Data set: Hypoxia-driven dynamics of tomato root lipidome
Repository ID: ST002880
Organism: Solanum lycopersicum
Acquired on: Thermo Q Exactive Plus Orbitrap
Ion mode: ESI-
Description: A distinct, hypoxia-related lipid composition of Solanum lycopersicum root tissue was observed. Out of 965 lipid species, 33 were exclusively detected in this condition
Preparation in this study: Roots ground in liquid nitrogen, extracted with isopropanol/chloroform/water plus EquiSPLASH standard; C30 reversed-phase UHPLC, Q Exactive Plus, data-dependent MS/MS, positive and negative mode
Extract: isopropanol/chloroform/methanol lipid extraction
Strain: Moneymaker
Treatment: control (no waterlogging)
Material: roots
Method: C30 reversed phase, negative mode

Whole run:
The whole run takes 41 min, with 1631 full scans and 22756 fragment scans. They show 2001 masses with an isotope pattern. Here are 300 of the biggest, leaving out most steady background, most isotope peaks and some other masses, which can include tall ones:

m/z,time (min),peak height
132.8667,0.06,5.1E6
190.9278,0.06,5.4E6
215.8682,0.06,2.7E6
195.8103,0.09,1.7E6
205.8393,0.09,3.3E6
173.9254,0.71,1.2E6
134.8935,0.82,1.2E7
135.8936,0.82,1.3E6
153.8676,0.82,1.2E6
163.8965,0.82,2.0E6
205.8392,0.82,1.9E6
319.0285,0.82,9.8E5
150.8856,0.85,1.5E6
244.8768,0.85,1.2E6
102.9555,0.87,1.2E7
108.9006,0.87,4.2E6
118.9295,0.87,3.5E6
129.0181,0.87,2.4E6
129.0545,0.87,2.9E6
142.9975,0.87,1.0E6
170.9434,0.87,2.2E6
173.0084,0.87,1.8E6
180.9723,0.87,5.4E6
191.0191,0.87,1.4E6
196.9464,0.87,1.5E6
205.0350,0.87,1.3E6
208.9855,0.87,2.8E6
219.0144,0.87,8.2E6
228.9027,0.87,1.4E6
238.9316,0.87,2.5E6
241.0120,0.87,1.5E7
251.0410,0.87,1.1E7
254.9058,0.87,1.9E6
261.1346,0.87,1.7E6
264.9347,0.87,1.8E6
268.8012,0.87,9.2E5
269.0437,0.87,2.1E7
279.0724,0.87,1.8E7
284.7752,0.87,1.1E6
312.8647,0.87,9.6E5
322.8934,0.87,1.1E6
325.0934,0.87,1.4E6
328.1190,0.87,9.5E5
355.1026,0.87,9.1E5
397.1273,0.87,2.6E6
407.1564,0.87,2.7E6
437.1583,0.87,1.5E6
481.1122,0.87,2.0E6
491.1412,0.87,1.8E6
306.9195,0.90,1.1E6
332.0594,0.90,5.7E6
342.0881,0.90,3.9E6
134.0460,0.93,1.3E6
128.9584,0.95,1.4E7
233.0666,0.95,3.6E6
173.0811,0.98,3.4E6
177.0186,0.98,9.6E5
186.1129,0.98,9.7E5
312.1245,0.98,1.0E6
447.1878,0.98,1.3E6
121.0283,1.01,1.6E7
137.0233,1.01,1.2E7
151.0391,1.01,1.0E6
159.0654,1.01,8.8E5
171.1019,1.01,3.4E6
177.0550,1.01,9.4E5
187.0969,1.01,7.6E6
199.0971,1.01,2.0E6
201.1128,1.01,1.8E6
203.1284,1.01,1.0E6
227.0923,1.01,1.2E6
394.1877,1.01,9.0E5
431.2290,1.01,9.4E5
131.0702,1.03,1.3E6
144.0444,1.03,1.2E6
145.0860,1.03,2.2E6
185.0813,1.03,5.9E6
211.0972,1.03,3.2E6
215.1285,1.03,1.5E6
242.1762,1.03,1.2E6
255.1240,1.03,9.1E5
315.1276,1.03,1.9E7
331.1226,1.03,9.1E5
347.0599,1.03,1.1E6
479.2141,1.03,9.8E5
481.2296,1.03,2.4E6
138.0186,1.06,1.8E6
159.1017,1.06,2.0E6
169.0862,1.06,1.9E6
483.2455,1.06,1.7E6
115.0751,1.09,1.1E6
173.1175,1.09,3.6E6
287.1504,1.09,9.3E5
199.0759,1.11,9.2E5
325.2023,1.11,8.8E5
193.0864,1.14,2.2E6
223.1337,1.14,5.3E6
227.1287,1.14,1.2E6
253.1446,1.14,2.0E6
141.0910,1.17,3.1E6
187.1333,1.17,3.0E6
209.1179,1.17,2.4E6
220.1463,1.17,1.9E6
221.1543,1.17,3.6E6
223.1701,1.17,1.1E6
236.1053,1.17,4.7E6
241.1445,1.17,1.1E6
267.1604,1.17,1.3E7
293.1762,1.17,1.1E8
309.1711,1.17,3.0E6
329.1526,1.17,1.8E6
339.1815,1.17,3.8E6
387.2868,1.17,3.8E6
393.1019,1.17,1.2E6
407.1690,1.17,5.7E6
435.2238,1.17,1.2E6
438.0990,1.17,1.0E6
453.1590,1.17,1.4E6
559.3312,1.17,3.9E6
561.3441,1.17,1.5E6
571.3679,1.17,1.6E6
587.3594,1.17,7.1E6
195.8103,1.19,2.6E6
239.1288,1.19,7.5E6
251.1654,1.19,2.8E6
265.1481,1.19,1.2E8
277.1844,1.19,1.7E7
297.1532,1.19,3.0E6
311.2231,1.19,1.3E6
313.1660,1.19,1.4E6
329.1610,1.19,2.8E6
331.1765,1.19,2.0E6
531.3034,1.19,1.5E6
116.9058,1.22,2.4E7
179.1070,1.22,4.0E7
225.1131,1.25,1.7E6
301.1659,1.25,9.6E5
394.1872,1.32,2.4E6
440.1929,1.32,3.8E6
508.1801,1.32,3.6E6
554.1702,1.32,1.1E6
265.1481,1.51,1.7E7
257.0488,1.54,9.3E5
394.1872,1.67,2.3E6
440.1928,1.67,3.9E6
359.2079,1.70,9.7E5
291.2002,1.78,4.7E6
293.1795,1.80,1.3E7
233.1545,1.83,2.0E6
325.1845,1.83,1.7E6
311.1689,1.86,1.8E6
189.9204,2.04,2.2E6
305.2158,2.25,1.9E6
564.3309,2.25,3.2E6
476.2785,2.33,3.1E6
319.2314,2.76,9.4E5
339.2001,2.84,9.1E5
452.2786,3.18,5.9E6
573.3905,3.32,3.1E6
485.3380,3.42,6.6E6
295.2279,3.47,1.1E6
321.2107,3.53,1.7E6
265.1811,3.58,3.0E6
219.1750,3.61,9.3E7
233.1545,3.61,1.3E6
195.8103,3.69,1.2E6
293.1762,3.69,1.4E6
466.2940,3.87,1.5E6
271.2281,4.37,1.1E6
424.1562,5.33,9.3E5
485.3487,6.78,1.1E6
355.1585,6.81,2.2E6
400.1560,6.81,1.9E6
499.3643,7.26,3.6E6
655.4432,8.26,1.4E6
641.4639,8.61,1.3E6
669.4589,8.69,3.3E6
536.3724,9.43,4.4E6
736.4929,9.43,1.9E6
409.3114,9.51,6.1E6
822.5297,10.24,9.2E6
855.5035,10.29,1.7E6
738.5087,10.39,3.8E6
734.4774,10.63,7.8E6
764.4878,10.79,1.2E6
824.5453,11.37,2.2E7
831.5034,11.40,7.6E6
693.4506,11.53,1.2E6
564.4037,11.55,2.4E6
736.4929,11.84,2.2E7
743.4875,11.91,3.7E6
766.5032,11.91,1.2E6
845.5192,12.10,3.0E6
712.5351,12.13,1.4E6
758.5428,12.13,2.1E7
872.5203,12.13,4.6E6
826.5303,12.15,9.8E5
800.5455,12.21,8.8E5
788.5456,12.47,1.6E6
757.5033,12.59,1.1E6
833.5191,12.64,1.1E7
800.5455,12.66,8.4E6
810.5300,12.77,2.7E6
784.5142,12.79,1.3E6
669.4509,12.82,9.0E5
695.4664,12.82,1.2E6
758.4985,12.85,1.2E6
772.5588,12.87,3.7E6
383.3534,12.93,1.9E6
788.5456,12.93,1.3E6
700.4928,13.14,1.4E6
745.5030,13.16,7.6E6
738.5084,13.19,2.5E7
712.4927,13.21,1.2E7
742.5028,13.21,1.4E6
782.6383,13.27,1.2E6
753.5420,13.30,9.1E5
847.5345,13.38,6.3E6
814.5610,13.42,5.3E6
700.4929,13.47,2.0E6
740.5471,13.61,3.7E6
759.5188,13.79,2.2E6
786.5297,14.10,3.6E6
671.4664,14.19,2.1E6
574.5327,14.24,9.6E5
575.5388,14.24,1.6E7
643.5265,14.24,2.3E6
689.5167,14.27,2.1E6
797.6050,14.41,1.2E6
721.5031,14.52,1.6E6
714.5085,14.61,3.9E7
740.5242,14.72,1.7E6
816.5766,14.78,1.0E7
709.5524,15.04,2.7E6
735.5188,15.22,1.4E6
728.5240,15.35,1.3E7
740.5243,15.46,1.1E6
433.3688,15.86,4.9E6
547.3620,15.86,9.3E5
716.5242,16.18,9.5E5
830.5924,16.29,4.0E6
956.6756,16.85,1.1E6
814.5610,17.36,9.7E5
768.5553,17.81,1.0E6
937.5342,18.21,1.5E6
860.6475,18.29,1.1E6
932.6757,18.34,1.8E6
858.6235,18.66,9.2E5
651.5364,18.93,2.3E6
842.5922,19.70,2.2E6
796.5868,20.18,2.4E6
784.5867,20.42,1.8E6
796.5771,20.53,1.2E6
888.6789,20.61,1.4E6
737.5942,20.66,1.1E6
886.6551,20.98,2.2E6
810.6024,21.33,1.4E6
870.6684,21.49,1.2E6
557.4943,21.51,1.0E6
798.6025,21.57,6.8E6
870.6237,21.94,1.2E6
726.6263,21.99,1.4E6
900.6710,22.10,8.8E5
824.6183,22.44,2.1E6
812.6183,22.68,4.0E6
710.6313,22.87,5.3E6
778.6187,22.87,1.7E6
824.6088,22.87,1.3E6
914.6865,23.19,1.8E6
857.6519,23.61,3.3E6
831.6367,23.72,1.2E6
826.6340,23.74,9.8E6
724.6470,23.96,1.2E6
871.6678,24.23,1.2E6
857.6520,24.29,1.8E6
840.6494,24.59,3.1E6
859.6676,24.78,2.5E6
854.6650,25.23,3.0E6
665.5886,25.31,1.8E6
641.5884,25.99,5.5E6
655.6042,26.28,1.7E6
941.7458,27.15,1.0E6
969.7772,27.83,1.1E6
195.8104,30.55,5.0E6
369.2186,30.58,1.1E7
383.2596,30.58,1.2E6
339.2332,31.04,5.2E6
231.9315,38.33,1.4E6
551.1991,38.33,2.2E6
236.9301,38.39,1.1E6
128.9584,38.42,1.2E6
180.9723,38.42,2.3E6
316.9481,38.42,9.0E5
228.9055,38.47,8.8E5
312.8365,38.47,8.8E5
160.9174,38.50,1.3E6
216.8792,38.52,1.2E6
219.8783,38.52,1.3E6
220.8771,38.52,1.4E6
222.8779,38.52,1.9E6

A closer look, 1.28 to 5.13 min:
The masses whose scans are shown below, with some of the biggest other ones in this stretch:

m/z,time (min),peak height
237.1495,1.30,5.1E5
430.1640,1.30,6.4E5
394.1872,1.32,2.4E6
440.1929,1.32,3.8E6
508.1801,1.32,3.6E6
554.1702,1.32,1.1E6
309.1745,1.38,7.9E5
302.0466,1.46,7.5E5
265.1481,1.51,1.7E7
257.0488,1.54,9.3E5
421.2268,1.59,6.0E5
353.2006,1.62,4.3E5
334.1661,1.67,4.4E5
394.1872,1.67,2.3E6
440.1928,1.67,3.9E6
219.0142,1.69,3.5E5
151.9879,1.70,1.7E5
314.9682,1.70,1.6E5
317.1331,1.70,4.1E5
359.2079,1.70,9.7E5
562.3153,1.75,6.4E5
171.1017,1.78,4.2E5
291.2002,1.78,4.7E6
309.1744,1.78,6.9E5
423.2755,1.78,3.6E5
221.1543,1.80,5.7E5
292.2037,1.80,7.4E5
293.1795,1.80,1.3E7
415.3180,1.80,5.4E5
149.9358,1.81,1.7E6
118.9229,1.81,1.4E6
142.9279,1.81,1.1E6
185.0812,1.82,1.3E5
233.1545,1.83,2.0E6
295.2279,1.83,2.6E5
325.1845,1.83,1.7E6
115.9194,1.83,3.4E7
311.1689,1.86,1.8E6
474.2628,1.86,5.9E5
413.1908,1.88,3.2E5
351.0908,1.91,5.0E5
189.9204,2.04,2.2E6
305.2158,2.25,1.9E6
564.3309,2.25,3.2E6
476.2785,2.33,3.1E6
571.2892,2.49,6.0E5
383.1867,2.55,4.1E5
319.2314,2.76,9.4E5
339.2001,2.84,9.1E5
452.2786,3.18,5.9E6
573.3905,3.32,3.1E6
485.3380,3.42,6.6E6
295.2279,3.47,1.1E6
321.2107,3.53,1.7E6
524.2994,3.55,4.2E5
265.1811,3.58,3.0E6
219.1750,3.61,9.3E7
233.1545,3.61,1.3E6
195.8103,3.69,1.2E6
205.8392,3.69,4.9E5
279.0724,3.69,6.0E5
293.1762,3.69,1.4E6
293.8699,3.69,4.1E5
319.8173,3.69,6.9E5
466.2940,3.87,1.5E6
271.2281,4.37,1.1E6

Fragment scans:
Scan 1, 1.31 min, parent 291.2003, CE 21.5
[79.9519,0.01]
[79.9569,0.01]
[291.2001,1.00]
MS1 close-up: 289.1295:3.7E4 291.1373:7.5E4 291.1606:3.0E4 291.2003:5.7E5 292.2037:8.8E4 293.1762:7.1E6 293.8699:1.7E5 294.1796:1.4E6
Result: Likely formula C15H32O3S ([M-H]-, ion C15H31O3S-). Class: Organic sulfonic acids and derivatives.
Ranked candidates for C15H32O3S [M-H]-:
  pentadecane-1-sulfonic acid, CCCCCCCCCCCCCCCS(=O)(=O)O 26%
  pentadecane-4-sulfonic acid, CCCCCCCCCCCC(CCC)S(=O)(=O)O 3%
  not listed 71%

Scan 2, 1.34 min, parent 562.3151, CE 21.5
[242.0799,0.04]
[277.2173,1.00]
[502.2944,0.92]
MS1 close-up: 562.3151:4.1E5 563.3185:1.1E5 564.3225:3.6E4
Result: [M+HCOO]- of LPC 18:3, C26H48NO7P (rule-based lipid annotation).
Peak assignments:
  242.0799: C7H17NO6P-
  277.2173: C18H29O2-
  502.2944: C25H45NO7P-

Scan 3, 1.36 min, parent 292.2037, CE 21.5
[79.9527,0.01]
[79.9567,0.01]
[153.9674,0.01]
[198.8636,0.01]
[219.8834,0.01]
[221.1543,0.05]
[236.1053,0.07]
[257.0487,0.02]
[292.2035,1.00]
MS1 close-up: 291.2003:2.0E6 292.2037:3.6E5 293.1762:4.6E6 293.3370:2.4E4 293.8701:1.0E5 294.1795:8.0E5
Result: Composition C15H31O3S-; not identified further. The selected precursor is its M+1 isotope peak.

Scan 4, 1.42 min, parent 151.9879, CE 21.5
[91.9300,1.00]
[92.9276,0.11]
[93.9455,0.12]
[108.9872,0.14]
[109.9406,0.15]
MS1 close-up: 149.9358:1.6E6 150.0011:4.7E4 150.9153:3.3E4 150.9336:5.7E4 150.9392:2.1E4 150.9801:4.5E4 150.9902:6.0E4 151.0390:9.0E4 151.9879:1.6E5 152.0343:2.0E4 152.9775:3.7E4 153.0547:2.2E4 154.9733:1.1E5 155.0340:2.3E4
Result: Reads as inorganic or metal-containing ion.

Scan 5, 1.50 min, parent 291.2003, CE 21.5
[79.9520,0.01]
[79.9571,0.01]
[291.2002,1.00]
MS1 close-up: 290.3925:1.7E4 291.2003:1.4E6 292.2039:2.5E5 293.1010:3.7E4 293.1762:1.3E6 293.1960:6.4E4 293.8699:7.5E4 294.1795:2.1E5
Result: Likely formula C15H32O3S ([M-H]-, ion C15H31O3S-). Class: Organic sulfonic acids and derivatives.
Ranked candidates for C15H32O3S [M-H]-:
  pentadecane-1-sulfonic acid, CCCCCCCCCCCCCCCS(=O)(=O)O 26%
  pentadecane-4-sulfonic acid, CCCCCCCCCCCC(CCC)S(=O)(=O)O 3%
  not listed 71%

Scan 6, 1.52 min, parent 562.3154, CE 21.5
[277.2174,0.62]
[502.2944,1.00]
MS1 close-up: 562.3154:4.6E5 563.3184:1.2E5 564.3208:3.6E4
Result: Lipid: LPC 18:3 (C26H48NO7P, [M+HCOO]-).
Peak assignments:
  277.2174: C18H29O2-
  502.2944: C25H45NO7P-

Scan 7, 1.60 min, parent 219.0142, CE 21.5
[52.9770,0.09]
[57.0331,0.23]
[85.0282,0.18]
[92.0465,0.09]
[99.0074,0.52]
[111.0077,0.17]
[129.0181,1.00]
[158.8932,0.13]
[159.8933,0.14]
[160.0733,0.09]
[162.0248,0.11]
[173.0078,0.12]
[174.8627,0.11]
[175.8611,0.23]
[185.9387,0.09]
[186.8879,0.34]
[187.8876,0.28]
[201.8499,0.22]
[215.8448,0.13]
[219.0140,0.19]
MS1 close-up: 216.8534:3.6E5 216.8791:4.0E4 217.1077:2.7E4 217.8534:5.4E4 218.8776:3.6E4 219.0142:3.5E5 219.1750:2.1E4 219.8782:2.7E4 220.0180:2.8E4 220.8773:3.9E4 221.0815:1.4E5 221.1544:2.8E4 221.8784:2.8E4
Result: Best ion formula, uncertain: C7H7O8-.

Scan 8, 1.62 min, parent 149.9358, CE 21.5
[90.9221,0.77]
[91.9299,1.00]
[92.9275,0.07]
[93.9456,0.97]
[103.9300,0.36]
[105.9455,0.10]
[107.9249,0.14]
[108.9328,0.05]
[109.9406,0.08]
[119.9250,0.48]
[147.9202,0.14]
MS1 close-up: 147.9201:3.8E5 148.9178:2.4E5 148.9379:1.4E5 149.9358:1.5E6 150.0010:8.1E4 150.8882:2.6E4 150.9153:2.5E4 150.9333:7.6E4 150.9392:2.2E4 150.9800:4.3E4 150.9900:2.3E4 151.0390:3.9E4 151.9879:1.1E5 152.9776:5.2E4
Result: Reads as inorganic or metal-containing ion.

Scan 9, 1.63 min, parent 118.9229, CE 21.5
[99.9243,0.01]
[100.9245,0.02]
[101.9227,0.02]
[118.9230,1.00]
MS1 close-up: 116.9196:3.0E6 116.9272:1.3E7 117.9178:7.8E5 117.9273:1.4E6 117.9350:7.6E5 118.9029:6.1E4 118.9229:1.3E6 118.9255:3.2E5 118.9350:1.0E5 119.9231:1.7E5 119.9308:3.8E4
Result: Reads as inorganic or metal-containing ion.

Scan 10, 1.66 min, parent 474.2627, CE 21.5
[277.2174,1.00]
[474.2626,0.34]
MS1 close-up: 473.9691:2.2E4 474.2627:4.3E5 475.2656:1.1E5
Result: Lipid LPE 18:3 (C23H42NO7P, [M-H]-); chains and positions are not fixed.
Peak assignments:
  277.2174: C18H29O2-
  474.2626: C23H41NO7P- precursor

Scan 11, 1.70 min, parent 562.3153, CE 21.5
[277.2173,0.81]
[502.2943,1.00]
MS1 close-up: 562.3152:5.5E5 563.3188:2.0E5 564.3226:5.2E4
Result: [M+HCOO]- of LPC 18:3, C26H48NO7P (rule-based lipid annotation).
Peak assignments:
  277.2173: C18H29O2-
  502.2943: C25H45NO7P-

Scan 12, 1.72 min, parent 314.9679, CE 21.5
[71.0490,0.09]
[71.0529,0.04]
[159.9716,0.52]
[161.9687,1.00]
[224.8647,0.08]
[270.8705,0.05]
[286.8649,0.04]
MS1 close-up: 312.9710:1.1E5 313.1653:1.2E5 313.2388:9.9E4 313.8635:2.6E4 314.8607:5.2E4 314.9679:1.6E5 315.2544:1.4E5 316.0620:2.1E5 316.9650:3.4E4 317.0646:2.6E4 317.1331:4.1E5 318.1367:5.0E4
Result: Reads as inorganic or metal-containing ion. The spectrum may be mixed.

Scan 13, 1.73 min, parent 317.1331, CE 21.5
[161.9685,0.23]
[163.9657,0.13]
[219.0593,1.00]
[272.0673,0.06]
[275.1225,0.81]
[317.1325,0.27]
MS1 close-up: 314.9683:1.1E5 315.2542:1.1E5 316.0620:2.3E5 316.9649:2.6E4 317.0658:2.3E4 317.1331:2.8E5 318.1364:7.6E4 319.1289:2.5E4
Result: Likely formula C17H22N2O2S ([M-H]-, ion C17H21N2O2S-).
Peak assignments:
  219.0593: C11H11N2OS-
  275.1225: C15H19N2OS-
  317.1325: C17H21N2O2S- precursor

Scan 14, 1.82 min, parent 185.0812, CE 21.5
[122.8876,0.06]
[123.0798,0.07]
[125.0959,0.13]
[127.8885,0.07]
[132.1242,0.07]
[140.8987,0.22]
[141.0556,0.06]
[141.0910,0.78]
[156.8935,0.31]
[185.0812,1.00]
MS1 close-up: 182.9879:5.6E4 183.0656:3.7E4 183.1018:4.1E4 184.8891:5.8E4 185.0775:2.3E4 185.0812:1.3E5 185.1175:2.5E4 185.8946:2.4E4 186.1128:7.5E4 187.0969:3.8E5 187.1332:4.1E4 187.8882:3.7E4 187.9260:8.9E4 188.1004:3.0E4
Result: Losses from the precursor: CO2 to 141.0910.

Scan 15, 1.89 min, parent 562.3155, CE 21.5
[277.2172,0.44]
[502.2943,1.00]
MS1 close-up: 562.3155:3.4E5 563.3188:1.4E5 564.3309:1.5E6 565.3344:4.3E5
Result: Lipid: LPC 18:3 (C26H48NO7P, [M+HCOO]-).
Peak assignments:
  277.2172: C18H29O2-
  502.2943: C25H45NO7P-

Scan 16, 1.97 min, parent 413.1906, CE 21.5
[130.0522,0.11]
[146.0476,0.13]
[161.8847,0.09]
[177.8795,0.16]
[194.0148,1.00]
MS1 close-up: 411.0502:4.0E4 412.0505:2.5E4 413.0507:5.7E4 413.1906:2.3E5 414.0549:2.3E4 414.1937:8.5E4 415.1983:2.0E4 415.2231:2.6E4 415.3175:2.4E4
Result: Likely formula C23H30N2O3S ([M-H]-, ion C23H29N2O3S-).
Ranked candidates for C23H30N2O3S [M-H]-:
  Cc1ccc2nc(S(=O)(=O)Cc3cc(C(C)(C)C)c(O)c(C(C)(C)C)c3)[nH]c2c1 (in silico) 15%
  not listed 85%
Peak assignments:
  146.0476: C8H6N2O-•
  194.0148: C8H6N2O2S-•

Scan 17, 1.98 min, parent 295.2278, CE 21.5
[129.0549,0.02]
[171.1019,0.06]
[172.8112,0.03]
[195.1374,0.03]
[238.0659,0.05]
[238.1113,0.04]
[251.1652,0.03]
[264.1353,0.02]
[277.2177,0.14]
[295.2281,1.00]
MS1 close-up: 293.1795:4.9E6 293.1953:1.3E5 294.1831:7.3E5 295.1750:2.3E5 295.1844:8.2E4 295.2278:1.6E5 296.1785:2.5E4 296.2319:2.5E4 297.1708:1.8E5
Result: Composition C18H31O3-; not identified further. Class: Fatty Acyls.
Peak assignments:
  129.0549: C6H9O3-
  171.1019: C9H15O3-
  251.1652: C15H23O3-
  277.2177: C18H29O2-
  295.2281: C18H31O3- precursor

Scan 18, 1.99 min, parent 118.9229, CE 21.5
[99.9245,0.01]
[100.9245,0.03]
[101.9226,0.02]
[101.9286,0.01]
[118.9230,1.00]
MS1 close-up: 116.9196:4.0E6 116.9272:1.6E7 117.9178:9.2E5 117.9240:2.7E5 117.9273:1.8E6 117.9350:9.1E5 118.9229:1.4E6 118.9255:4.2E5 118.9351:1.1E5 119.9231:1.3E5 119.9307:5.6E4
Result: Reads as inorganic or metal-containing ion.

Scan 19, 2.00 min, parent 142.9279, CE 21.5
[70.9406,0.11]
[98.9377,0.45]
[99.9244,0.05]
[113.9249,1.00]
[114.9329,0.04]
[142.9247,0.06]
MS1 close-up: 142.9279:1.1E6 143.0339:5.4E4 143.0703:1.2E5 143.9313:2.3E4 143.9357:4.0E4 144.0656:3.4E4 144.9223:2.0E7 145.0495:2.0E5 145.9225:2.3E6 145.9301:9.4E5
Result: Reads as inorganic or metal-containing ion.

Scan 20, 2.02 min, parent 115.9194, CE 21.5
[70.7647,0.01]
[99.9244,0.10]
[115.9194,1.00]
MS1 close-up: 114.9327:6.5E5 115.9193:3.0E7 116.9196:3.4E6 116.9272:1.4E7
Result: Reads as inorganic or metal-containing ion. A better scan would help confirm this.

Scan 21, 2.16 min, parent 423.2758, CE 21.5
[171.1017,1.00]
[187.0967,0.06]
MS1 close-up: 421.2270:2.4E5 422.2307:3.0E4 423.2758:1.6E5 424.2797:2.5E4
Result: Best ion formula, uncertain: C24H39O6-. A better scan would help confirm this.
Peak assignments:
  171.1017: C9H15O3-
  187.0967: C9H15O4-

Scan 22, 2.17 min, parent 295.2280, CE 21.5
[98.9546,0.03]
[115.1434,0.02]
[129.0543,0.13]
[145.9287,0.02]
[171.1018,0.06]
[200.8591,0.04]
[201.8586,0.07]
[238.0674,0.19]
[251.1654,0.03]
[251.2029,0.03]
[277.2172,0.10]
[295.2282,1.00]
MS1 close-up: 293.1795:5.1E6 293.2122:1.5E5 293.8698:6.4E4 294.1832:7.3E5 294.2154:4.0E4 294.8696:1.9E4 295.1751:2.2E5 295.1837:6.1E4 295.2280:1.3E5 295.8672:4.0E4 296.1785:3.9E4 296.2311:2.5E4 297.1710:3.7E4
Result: Composition C18H31O3-; not identified further. The spectrum may be mixed.

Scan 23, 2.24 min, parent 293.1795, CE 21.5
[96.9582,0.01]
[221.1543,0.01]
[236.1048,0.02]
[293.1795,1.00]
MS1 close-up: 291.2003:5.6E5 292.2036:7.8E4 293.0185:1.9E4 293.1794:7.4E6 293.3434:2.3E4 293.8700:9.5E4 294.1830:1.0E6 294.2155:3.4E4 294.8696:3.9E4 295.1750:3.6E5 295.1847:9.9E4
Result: [M-H]- of C14H30O4S; probably Myristyl sulfate, CCCCCCCCCCCCCCOS(=O)(=O)O or a near isomer.

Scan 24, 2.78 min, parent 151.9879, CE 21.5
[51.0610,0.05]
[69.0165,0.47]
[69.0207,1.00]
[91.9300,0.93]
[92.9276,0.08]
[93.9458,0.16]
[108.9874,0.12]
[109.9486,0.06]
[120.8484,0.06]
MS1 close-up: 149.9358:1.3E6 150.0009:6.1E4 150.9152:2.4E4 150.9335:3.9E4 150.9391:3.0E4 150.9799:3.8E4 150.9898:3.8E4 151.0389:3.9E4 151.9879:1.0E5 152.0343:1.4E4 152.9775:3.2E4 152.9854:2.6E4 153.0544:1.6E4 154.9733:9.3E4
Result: Reads as inorganic or metal-containing ion. A better scan would help confirm this.

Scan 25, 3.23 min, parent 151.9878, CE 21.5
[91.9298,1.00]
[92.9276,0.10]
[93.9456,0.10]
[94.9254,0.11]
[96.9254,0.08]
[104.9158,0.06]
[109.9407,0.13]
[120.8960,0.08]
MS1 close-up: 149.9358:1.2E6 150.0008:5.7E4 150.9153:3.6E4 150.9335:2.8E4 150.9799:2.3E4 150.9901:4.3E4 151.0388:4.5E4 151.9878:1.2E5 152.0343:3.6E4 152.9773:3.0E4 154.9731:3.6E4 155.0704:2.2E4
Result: Reads as inorganic or metal-containing ion.

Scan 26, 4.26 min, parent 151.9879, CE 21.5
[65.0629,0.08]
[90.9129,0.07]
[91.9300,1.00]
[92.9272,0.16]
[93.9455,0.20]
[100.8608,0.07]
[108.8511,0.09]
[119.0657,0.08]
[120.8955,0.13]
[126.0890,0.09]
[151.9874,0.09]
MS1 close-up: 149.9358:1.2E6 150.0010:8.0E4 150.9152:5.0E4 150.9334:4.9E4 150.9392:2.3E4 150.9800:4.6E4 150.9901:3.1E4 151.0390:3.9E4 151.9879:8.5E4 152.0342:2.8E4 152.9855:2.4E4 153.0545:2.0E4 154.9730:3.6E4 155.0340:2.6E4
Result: Reads as inorganic or metal-containing ion.

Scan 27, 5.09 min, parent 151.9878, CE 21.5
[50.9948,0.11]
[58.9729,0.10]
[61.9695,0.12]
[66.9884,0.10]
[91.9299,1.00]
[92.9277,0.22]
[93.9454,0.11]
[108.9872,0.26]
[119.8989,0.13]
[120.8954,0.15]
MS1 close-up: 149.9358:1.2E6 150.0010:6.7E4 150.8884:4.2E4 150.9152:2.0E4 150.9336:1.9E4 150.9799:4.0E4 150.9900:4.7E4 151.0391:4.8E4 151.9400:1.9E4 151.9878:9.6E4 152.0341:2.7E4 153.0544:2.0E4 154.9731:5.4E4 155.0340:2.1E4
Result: Reads as inorganic or metal-containing ion.

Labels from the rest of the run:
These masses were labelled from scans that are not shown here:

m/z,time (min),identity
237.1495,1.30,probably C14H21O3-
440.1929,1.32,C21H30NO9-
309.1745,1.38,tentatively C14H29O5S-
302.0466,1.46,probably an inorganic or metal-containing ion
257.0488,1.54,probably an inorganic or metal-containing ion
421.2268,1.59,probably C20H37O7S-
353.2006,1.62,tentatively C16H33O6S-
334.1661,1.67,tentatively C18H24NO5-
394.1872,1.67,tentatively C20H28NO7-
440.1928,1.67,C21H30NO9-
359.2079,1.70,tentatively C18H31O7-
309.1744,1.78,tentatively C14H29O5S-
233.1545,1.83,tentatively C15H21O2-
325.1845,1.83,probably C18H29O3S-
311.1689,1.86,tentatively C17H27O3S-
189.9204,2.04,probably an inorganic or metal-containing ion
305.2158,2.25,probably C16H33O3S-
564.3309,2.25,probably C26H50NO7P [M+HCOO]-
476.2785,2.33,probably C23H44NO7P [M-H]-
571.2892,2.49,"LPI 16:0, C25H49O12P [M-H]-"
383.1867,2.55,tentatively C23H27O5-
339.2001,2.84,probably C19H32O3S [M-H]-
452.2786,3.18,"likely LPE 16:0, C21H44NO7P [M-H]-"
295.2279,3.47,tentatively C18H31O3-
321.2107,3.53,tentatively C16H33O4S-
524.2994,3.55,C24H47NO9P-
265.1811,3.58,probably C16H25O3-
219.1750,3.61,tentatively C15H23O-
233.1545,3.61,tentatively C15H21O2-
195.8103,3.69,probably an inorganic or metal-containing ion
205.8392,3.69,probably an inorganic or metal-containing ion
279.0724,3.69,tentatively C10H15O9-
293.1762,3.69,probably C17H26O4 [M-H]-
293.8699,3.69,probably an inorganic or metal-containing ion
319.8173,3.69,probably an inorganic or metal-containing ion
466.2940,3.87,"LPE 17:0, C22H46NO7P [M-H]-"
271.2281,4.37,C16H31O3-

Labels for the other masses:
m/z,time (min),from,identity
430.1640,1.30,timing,probably [M+Cl]- of the molecule that gives 440.1929 (C20H29NO7)
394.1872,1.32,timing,probably [M-H]- of the molecule that gives 440.1929 (C20H29NO7)
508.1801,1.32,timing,probably [M+HCOO+HCOONa]- of the molecule that gives 440.1929 (C20H29NO7)
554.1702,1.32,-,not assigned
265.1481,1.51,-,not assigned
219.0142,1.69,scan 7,tentatively C7H7O8-
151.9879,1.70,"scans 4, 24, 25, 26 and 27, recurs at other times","probably an inorganic or metal-containing ion (perhaps background, or a peak's tail)"
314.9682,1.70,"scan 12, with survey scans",probably an isotope peak of 312.9711
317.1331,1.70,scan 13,probably C17H22N2O2S [M-H]-
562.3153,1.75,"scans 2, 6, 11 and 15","LPC 18:3, C26H48NO7P [M+HCOO]-"
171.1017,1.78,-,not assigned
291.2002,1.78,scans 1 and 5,probably C15H32O3S [M-H]-
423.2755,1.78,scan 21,tentatively C24H39O6-
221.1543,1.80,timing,"probably an in-source fragment of the molecule that gives 293.1795 (likely Myristyl sulfate or an isomer), usually a lab contaminant"
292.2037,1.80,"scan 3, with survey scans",probably an isotope peak of 291.2002
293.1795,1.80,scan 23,"likely Myristyl sulfate or an isomer, C14H30O4S [M-H]-, usually a lab contaminant"
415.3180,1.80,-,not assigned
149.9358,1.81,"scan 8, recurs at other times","probably an inorganic or metal-containing ion (perhaps background, or a peak's tail)"
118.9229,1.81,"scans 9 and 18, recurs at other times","probably an inorganic or metal-containing ion (perhaps background, or a peak's tail)"
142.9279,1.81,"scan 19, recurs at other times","probably an inorganic or metal-containing ion (perhaps background, or a peak's tail)"
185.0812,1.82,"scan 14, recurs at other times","not assigned (perhaps background, or a peak's tail)"
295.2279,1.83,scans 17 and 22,C18H31O3-
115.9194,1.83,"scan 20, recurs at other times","probably an inorganic or metal-containing ion (perhaps background, or a peak's tail)"
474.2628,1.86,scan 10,"LPE 18:3, C23H42NO7P [M-H]-"
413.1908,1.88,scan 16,probably C23H30N2O3S [M-H]-
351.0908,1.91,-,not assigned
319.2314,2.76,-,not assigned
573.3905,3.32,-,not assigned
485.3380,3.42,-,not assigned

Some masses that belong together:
- At 1.32 min, 4 masses probably come from one molecule, C20H29NO7: 440.1929 [M+HCOO]-, 394.1872 [M-H]-, 430.1640 [M+Cl]- and 508.1801 [M+HCOO+HCOONa]-.
- At 1.80 min, 2 masses probably come from one molecule, likely Myristyl sulfate or an isomer (C14H30O4S), usually a lab contaminant: 293.1795 [M-H]- and 221.1543 fragment.